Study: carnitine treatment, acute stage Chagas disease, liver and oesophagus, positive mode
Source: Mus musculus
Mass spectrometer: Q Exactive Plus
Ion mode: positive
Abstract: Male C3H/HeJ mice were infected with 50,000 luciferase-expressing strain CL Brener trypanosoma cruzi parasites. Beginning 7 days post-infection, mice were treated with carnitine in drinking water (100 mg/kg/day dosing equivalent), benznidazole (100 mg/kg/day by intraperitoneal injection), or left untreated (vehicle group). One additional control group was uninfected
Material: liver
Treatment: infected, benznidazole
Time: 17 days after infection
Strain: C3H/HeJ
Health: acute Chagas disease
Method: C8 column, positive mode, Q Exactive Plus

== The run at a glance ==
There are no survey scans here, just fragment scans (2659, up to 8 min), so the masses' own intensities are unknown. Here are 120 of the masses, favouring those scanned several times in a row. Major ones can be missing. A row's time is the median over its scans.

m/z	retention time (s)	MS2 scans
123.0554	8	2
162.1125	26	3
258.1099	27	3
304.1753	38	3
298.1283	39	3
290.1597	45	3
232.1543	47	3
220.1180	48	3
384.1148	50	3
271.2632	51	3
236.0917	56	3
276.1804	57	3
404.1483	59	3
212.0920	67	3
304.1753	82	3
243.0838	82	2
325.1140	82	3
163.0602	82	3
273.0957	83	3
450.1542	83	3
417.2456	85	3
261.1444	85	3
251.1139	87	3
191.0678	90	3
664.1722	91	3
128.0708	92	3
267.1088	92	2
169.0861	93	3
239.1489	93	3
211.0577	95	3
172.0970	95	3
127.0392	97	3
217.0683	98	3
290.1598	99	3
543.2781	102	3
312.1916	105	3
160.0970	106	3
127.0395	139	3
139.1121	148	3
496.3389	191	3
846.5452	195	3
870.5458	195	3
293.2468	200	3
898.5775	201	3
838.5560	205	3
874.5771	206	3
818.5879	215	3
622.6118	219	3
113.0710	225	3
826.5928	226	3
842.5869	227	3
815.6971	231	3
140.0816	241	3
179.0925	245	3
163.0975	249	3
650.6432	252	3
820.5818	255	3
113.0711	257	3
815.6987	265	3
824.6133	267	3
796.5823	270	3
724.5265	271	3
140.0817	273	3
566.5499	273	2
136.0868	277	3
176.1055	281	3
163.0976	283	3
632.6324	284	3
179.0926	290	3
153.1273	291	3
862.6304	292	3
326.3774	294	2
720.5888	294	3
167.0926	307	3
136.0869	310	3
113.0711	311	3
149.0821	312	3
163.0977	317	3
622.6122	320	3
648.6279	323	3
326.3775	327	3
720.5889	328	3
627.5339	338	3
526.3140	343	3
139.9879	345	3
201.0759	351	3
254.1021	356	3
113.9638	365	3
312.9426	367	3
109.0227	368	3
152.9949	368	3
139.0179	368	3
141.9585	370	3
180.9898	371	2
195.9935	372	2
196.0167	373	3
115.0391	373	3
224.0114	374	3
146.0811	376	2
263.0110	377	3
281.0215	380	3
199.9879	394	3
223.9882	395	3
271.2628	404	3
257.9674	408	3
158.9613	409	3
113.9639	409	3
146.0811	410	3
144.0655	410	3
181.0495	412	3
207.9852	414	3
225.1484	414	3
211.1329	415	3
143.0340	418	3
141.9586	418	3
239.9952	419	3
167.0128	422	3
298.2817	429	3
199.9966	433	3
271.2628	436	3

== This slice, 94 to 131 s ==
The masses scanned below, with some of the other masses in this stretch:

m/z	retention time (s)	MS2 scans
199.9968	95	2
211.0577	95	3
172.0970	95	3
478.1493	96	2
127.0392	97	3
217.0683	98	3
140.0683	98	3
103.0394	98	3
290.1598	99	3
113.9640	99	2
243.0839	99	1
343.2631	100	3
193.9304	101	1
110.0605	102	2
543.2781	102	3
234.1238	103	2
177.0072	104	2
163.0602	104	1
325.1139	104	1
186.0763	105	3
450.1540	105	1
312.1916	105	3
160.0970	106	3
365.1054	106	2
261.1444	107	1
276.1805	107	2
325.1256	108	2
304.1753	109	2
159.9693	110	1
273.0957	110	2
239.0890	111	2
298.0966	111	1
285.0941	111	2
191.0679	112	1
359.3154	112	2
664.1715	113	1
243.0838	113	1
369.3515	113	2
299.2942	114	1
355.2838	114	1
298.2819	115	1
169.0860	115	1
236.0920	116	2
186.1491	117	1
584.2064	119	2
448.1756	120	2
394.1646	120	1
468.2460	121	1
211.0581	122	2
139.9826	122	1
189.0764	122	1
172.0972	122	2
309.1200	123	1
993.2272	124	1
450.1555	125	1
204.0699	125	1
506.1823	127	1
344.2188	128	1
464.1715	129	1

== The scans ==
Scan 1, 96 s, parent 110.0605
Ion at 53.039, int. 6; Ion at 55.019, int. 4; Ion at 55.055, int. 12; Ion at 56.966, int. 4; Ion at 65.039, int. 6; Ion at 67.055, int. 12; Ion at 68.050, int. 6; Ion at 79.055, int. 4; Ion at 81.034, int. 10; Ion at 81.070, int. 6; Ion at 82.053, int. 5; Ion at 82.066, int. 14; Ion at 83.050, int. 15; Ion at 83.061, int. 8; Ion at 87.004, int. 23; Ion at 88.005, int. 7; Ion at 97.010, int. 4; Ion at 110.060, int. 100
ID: Likely formula C6H7NO ([M+H]+, ion C6H8NO+). This scan alone may not settle the call. (p = 0.84).
Assigned peaks: 53.039 = C4H5+ (C2H3NO lost); 55.019 = C3H3O+ (C3H5N lost); 55.055 = C4H7+ (C2HNO lost); 65.039 = C5H5+ (CH3NO lost); 67.055 = C5H7+ (HNCO lost); 68.050 = C4H6N+ (C2H2O lost); 81.034 = C5H5O+ (CH3N lost); 82.066 = C5H8N+ (CO lost); 83.050 = C5H7O+ (HCN lost); 110.060 = precursor
Ranked candidates for C6H7NO [M+H]+: 2-aminophenol, Nc1ccccc1O 5%; 2-methyl-4-oxopent-2-enenitrile, CC(=O)C=C(C)C#N 4%; 3-oxocyclopentanecarbonitrile, N#CC1CCC(=O)C1 3%; something else 88%

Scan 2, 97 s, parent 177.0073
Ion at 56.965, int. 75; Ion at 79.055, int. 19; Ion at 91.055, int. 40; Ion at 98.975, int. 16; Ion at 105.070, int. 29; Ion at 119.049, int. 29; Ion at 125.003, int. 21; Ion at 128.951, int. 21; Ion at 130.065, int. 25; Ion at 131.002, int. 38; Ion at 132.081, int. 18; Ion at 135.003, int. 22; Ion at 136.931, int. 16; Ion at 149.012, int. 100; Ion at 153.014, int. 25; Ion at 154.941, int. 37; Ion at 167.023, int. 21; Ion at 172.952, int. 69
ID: Reads as iron adduct ion (FeC2H9N4O2+). (p = 0.94)

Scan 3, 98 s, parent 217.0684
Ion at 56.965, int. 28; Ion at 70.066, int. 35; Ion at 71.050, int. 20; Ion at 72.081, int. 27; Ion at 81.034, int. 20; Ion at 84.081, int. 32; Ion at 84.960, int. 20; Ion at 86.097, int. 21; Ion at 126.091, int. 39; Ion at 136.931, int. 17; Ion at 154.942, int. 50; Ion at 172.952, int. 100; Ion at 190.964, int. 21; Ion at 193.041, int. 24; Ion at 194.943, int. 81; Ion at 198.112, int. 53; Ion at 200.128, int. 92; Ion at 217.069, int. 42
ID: Low-mass fragments fit 81.034 C5H5O+, 71.050 C4H7O+, 70.066 C4H8N+. Commonly read as 70.066 (proline immonium), though other structures fit.

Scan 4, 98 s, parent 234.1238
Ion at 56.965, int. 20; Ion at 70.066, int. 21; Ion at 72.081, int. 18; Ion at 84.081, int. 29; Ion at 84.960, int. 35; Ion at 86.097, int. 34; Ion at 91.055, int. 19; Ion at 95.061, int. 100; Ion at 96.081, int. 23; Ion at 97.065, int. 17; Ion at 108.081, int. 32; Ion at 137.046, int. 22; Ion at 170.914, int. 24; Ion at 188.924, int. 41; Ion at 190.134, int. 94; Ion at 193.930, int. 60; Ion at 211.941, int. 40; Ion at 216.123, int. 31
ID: Tentative composition C12H16N3O2+. This spectrum alone may not be enough to confirm it. (p = 0.69).
Assigned peaks: 70.066 = C4H8N+; 72.081 = C4H10N+; 84.081 = C5H10N+; 86.097 = C5H12N+; 91.055 = C7H7+; 95.061 = C5H7N2+; 96.081 = C6H10N+; 108.081 = C7H10N+; 190.134 = C11H16N3+ (CO2 lost)

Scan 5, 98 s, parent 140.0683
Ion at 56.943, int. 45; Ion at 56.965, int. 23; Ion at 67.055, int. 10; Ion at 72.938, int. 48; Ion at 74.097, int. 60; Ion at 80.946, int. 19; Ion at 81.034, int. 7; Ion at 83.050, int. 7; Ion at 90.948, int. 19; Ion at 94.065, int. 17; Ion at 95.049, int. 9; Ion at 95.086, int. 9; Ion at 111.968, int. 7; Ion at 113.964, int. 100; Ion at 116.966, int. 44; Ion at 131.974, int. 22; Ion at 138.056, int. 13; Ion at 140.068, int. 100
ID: Reads as inorganic or metal-containing ion. This scan alone may not settle the call. (p = 0.78)

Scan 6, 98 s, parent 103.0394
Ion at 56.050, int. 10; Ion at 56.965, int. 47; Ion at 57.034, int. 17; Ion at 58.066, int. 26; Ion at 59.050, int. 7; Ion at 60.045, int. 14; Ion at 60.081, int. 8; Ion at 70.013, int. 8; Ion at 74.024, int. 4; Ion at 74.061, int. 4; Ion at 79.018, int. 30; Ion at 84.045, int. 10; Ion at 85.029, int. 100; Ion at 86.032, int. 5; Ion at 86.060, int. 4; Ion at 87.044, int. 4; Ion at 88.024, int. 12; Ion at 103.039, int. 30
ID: Likely formula C4H6O3 ([M+H]+, ion C4H7O3+).

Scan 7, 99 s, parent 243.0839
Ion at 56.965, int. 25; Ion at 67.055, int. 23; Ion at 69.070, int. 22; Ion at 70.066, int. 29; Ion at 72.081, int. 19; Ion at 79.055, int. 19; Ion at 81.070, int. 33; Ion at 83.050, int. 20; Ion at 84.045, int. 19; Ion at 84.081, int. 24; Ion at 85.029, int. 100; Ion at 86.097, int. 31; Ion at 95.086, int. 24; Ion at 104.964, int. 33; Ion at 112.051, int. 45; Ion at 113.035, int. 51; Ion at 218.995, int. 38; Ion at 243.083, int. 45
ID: Low-mass fragments fit 113.035 C4H5N2O2+, 85.029 C4H5O2+, 84.081 C5H10N+, 84.045 C4H6NO+, 83.050 C5H7O+, 81.070 C6H9+, 79.055 C6H7+, 72.081 C4H10N+, 69.070 C5H9+, 67.055 C5H7+. Commonly read as 84.081 (lysine or pipecolate immonium), 84.045 (glutamate or glutamine fragment), though other structures fit.

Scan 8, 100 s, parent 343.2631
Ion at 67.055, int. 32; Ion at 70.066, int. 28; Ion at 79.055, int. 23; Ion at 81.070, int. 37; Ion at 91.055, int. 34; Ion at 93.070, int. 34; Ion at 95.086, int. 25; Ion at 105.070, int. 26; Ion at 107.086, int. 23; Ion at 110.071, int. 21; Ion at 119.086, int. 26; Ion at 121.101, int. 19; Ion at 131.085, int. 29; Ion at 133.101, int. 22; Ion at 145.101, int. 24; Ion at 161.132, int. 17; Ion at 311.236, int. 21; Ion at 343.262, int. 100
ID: Low-mass fragments fit 161.132 C12H17+, 145.101 C11H13+, 133.101 C10H13+, 131.085 C10H11+, 121.101 C9H13+, 119.086 C9H11+, 110.071 C5H8N3+, 107.086 C8H11+, 105.070 C8H9+, 95.086 C7H11+, 93.070 C7H9+, 91.055 C7H7+, 81.070 C6H9+, 79.055 C6H7+, 70.066 C4H8N+, 67.055 C5H7+. Commonly read as 110.071 (histidine immonium), 91.055 (benzyl or tropylium), 70.066 (proline immonium), though other structures fit.

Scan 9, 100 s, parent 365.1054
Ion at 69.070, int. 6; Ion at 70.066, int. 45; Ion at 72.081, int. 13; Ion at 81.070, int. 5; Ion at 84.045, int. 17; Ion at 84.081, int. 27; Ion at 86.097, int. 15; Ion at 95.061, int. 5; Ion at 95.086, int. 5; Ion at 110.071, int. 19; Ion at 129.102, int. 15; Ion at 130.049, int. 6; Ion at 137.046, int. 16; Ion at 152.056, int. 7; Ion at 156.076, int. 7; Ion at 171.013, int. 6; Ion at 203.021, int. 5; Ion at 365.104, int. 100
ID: Low-mass fragments fit 156.076 C6H10N3O2+, 130.049 C5H8NO3+, 110.071 C5H8N3+, 95.086 C7H11+, 95.061 C5H7N2+, 86.097 C5H12N+, 84.081 C5H10N+, 84.045 C4H6NO+, 81.070 C6H9+, 72.081 C4H10N+, 70.066 C4H8N+, 69.070 C5H9+. Commonly read as 110.071 (histidine immonium), 86.097 (leucine or isoleucine immonium), 84.081 (lysine or pipecolate immonium), though other structures fit.

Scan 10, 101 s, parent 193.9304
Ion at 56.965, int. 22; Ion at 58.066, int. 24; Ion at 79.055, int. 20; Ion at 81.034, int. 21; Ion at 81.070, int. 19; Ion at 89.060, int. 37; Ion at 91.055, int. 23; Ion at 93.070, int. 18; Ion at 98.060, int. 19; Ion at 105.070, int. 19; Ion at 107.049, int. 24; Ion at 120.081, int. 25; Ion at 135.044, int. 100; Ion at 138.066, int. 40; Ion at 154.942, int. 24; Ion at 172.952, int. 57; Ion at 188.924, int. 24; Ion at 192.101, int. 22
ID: Unassigned.

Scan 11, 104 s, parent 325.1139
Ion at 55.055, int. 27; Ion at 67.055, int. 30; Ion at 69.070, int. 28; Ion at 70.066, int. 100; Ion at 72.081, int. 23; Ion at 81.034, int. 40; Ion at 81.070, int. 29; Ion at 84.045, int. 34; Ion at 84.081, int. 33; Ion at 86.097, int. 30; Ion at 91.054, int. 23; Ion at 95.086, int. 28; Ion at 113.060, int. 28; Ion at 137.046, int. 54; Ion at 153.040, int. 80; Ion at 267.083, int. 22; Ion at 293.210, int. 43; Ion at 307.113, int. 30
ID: Low-mass fragments fit 95.086 C7H11+, 91.054 C7H7+, 86.097 C5H12N+, 84.081 C5H10N+, 84.045 C4H6NO+, 81.070 C6H9+, 81.034 C5H5O+, 72.081 C4H10N+, 70.066 C4H8N+, 69.070 C5H9+, 67.055 C5H7+, 55.055 C4H7+. Commonly read as 91.054 (benzyl or tropylium), 86.097 (leucine or isoleucine immonium), 84.081 (lysine or pipecolate immonium), though other structures fit. Tentative formulas, best first: C13H17N4O6+ 0.21.

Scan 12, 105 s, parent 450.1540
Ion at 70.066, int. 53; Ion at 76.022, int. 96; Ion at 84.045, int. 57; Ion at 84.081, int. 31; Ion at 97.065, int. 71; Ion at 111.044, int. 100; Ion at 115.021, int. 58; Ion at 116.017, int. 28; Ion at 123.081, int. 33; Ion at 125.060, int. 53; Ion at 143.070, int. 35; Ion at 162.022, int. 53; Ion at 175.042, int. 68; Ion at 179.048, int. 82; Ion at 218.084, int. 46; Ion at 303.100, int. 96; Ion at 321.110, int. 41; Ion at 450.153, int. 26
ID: Low-mass fragments fit 97.065 C6H9O+, 84.081 C5H10N+, 84.045 C4H6NO+, 70.066 C4H8N+. Commonly read as 84.081 (lysine or pipecolate immonium), 84.045 (glutamate or glutamine fragment), 70.066 (proline immonium), though other structures fit.

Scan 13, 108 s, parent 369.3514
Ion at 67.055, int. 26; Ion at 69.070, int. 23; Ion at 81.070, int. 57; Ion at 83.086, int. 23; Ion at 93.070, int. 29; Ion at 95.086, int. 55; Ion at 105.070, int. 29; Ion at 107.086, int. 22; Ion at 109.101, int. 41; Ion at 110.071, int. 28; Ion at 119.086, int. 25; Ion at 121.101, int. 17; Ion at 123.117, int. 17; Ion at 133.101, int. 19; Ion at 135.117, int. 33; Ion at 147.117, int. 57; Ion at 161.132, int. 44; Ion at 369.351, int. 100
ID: Formula only (level 4): ion C27H45+; adduct uncertain.
Assigned peaks: 67.055 = C5H7+; 69.070 = C5H9+; 81.070 = C6H9+; 83.086 = C6H11+; 93.070 = C7H9+; 95.086 = C7H11+; 105.070 = C8H9+; 107.086 = C8H11+; 109.101 = C8H13+; 119.086 = C9H11+; 121.101 = C9H13+; 123.117 = C9H15+; 133.101 = C10H13+; 135.117 = C10H15+; 147.117 = C11H15+; 161.132 = C12H17+; 369.351 = precursor

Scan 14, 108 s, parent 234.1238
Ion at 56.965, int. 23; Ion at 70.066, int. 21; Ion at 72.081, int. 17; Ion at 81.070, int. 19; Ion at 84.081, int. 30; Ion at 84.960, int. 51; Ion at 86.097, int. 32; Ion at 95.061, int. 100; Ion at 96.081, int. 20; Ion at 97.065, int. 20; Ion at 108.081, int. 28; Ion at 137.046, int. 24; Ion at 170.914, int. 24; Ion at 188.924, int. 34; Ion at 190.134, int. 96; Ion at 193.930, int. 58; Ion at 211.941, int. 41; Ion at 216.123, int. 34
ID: Precursor loses CO2 to 190.134. Low-mass fragments fit 108.081 C7H10N+, 97.065 C6H9O+, 96.081 C6H10N+, 95.061 C5H7N2+, 86.097 C5H12N+, 84.081 C5H10N+, 81.070 C6H9+, 72.081 C4H10N+, 70.066 C4H8N+. Commonly read as 86.097 (leucine or isoleucine immonium), 84.081 (lysine or pipecolate immonium), 70.066 (proline immonium), though other structures fit.

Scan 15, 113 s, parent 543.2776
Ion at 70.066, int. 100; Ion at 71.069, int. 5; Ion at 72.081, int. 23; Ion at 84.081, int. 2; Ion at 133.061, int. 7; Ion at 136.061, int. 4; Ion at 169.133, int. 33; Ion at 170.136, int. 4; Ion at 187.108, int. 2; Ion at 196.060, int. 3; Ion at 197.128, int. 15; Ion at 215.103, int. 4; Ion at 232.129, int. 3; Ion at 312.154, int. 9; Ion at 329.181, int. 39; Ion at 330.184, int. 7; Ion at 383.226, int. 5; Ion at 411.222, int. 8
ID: Likely formula C23H38N6O9 ([M+H]+, ion C23H39N6O9+). (p = 0.98). Likely class: Polypeptides.
Assigned peaks: 70.066 = C4H8N+; 72.081 = C4H10N+; 133.061 = C4H9N2O3+; 169.133 = C9H17N2O+; 197.128 = C10H17N2O2+
Ranked candidates for C23H38N6O9 [M+H]+: CC(C)C(N)C(=O)NC(CC(=O)O)C(=O)N1CCCC1C(=O)NC(C(=O)NC(CC(N)=O)C(=O)O)C(C)C (in silico) 20%; something else 80%

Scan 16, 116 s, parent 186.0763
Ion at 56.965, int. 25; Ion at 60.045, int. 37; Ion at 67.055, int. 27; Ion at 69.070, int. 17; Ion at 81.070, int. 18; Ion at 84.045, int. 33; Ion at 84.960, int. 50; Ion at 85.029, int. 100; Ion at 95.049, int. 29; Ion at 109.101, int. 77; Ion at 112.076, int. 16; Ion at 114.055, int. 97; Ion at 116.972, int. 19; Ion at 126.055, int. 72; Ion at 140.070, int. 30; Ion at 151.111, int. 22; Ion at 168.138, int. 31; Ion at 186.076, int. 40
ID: Ion formula C8H12NO4+; adduct and structure open. (p = 0.97).
Assigned peaks: 60.045 = C2H6NO+; 67.055 = C5H7+; 69.070 = C5H9+; 81.070 = C6H9+; 84.045 = C4H6NO+; 85.029 = C4H5O2+; 95.049 = C6H7O+ (C2H5NO3 lost); 112.076 = C6H10NO+ (C2H2O3 lost); 114.055 = C5H8NO2+ (C3H4O2 lost); 126.055 = C6H8NO2+ (C2H4O2 lost); 140.070 = C7H10NO2+ (CH2O2 lost); 186.076 = precursor

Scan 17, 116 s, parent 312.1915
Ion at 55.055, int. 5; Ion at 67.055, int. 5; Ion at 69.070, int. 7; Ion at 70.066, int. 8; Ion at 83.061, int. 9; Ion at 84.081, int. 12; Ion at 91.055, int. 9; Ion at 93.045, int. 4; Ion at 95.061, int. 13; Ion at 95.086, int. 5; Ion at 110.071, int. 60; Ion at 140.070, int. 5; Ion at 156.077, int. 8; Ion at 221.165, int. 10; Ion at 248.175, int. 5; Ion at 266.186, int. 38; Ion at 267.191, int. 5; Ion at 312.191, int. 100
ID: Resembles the [M+H]+ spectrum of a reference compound (CCCCCCCCC(=O)NC(Cc1c[nH]cn1)C(=O)O, m/z 296.1969); the precursor differs by +O. So [M+H]+ of C15H25N3O4. The link is tentative.
Assigned peaks: 55.055 = C4H7+; 70.066 = C4H8N+; 83.061 = C4H7N2+; 84.081 = C5H10N+; 93.045 = C5H5N2+; 95.061 = C5H7N2+; 110.071 = C5H8N3+; 156.077 = C6H10N3O2+; 248.175 = C14H22N3O+ (CH2O2 + H2O lost); 266.186 = C14H24N3O2+ (CH2O2 lost); 312.191 = precursor

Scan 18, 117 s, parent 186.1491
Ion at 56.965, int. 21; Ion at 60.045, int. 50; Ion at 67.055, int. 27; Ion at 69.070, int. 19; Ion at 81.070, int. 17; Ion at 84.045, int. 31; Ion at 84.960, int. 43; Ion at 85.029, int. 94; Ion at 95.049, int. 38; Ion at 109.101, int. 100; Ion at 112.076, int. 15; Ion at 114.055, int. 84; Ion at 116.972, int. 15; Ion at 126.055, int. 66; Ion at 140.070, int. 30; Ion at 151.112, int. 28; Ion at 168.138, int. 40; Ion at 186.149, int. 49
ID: Ion formula C10H20NO2+; adduct and structure open. (p = 0.92).
Assigned peaks: 60.045 = C2H6NO+; 67.055 = C5H7+; 69.070 = C5H9+; 81.070 = C6H9+; 84.045 = C4H6NO+; 85.029 = C4H5O2+; 95.049 = C6H7O+; 109.101 = C8H13+ (C2H7NO2 lost); 112.076 = C6H10NO+ (C4H10O lost); 114.055 = C5H8NO2+ (C5H12 lost); 151.112 = C10H15O+ (H2O + NH3 lost); 168.138 = C10H18NO+ (H2O lost); 186.149 = precursor

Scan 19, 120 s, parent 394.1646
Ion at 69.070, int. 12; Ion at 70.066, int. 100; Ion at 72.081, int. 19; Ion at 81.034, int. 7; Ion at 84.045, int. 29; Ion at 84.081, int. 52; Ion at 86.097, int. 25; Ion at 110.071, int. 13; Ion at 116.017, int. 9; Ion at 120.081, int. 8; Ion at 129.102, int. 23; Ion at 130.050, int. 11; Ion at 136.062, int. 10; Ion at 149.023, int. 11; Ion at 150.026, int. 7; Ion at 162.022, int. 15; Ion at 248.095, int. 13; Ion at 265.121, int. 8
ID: Low-mass fragments fit 130.050 C5H8NO3+, 120.081 C8H10N+, 110.071 C5H8N3+, 86.097 C5H12N+, 84.081 C5H10N+, 84.045 C4H6NO+, 81.034 C5H5O+, 72.081 C4H10N+, 70.066 C4H8N+, 69.070 C5H9+. Commonly read as 84.081 (lysine or pipecolate immonium), 84.045 (glutamate or glutamine fragment), 70.066 (proline immonium), though other structures fit. Tentative formulas, best first: C15H28N3O7S+ 0.14.

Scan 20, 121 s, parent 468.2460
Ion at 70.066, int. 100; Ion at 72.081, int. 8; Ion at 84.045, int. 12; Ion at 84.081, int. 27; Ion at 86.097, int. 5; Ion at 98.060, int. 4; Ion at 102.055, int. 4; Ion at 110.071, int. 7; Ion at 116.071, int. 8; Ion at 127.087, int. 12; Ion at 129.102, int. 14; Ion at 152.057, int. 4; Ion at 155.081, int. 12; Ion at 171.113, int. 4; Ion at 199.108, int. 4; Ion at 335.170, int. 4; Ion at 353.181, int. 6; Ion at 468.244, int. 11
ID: Likely formula C21H33N5O7 ([M+H]+, ion C21H34N5O7+). (p = 0.94). Likely class: Polypeptides.
Assigned peaks: 70.066 = C4H8N+; 72.081 = C4H10N+; 84.045 = C4H6NO+; 84.081 = C5H10N+; 86.097 = C5H12N+; 110.071 = C5H8N3+; 116.071 = C5H10NO2+; 127.087 = C6H11N2O+; 129.102 = C6H13N2O+; 155.081 = C7H11N2O2+; 171.113 = C8H15N2O2+; 335.170 = C16H23N4O4+; 353.181 = C16H25N4O5+; 468.244 = precursor
Ranked candidates for C21H33N5O7 [M+H]+: CC(O)C(NC(=O)C1CCCN1C(=O)CNC(=O)C1CCCN1)C(=O)N1CCCC1C(=O)O (in silico) 19%; something else 81%

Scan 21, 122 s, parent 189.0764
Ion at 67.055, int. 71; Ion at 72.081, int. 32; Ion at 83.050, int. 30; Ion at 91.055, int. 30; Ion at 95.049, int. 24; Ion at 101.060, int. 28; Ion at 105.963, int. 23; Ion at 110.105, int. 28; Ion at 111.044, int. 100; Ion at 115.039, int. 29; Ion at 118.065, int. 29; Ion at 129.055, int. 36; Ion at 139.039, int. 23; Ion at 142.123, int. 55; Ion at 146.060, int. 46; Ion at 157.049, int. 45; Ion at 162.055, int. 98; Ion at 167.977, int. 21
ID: Low-mass fragments fit 118.065 C8H8N+, 115.039 C5H7O3+, 101.060 C5H9O2+, 95.049 C6H7O+, 83.050 C5H7O+, 67.055 C5H7+.

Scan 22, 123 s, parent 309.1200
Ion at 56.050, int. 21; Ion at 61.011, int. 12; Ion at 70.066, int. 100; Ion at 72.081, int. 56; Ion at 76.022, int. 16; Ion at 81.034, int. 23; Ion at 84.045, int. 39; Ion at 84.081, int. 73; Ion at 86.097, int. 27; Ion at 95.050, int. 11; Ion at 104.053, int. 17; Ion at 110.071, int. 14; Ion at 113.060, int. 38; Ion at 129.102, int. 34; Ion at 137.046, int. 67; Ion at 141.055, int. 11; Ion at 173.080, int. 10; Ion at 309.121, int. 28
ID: Low-mass fragments fit 110.071 C5H8N3+, 95.050 C6H7O+, 86.097 C5H12N+, 84.081 C5H10N+, 84.045 C4H6NO+, 81.034 C5H5O+, 72.081 C4H10N+, 70.066 C4H8N+, 56.050 C3H6N+. Commonly read as 86.097 (leucine or isoleucine immonium), 84.081 (lysine or pipecolate immonium), 84.045 (glutamate or glutamine fragment), though other structures fit.

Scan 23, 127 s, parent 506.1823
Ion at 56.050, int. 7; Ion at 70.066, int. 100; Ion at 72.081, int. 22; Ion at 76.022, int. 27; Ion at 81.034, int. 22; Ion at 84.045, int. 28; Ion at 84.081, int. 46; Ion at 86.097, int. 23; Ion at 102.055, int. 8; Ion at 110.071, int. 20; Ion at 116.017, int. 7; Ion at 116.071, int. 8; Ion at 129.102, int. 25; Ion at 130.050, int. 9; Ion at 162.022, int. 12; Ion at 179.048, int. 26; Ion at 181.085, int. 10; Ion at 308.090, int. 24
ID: Low-mass fragments fit 130.050 C5H8NO3+, 116.071 C5H10NO2+, 110.071 C5H8N3+, 102.055 C4H8NO2+, 86.097 C5H12N+, 84.081 C5H10N+, 84.045 C4H6NO+, 81.034 C5H5O+, 72.081 C4H10N+, 70.066 C4H8N+, 56.050 C3H6N+. Commonly read as 110.071 (histidine immonium), 84.081 (lysine or pipecolate immonium), 84.045 (glutamate or glutamine fragment), though other structures fit.

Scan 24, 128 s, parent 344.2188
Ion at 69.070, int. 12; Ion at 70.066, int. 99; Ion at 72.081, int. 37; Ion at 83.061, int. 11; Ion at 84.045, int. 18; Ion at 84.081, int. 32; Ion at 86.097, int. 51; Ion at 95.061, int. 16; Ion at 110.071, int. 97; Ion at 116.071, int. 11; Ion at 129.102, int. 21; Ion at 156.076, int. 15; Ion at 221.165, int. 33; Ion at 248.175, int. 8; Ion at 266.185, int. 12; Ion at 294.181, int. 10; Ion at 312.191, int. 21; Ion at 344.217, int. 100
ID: Low-mass fragments fit 156.076 C6H10N3O2+, 116.071 C5H10NO2+, 110.071 C5H8N3+, 95.061 C5H7N2+, 86.097 C5H12N+, 84.081 C5H10N+, 84.045 C4H6NO+, 83.061 C4H7N2+, 72.081 C4H10N+, 70.066 C4H8N+, 69.070 C5H9+. Commonly read as 110.071 (histidine immonium), 86.097 (leucine or isoleucine immonium), 84.081 (lysine or pipecolate immonium), though other structures fit. Tentative formulas, best first: C16H30N3O5+ 0.32.

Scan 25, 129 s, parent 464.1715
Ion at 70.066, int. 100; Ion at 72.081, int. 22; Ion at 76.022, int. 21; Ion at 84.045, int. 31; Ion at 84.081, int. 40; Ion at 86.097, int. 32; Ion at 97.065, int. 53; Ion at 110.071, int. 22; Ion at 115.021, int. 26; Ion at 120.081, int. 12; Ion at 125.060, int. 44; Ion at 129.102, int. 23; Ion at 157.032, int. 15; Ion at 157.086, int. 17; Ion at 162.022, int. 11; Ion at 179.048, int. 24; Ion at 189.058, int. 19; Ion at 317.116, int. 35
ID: Tentative composition C18H30N3O9S+. (p = 0.69).
Assigned peaks: 70.066 = C4H8N+; 72.081 = C4H10N+; 76.022 = C2H6NS+; 84.045 = C4H6NO+; 84.081 = C5H10N+; 86.097 = C5H12N+; 97.065 = C6H9O+; 110.071 = C5H8N3+; 115.021 = C5H7OS+; 120.081 = C8H10N+; 125.060 = C7H9O2+; 129.102 = C6H13N2O+; 157.032 = C7H9O2S+; 157.086 = C8H13O3+; 189.058 = C8H13O3S+; 317.116 = C13H21N2O5S+

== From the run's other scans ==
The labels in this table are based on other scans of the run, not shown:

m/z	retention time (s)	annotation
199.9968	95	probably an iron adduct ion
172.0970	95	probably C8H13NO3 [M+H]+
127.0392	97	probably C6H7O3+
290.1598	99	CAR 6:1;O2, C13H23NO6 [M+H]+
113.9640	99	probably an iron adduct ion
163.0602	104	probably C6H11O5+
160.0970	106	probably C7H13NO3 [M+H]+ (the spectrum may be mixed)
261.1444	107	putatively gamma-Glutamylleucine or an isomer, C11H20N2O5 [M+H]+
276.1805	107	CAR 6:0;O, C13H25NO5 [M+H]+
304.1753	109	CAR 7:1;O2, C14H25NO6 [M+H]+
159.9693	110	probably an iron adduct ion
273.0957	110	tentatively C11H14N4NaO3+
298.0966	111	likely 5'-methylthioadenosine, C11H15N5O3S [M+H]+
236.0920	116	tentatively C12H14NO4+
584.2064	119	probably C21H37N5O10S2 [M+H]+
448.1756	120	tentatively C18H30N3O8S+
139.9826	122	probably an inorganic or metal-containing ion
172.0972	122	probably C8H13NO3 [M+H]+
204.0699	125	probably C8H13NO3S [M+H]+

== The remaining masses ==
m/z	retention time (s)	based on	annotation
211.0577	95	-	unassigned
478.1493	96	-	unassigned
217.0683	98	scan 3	unassigned
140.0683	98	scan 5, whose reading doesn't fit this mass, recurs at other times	unassigned (perhaps background, or a peak's tail)
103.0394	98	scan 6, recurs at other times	probably C4H6O3 [M+H]+ (perhaps background, or a peak's tail)
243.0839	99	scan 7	unassigned
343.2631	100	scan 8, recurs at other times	unassigned (perhaps background, or a peak's tail)
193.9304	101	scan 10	unassigned
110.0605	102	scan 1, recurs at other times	probably C6H7NO [M+H]+ (perhaps background, or a peak's tail)
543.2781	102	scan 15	probably C23H38N6O9 [M+H]+
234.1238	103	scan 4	tentatively C12H16N3O2+
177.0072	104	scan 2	probably an iron adduct ion
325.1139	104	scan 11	unassigned
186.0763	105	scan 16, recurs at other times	C8H12NO4+ (perhaps background, or a peak's tail)
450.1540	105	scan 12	unassigned
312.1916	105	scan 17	probably C15H25N3O4 [M+H]+
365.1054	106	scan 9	unassigned
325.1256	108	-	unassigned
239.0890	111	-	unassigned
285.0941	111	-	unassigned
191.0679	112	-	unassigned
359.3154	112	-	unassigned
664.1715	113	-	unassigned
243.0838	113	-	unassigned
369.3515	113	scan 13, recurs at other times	C27H45+ (perhaps background, or a peak's tail)
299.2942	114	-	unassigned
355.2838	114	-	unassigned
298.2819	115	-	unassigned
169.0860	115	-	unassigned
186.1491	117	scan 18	C10H20NO2+
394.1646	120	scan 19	unassigned
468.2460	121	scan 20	probably C21H33N5O7 [M+H]+
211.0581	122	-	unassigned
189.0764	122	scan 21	unassigned
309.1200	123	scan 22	unassigned
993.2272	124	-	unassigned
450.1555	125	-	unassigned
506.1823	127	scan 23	unassigned
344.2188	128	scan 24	unassigned
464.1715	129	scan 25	tentatively C18H30N3O9S+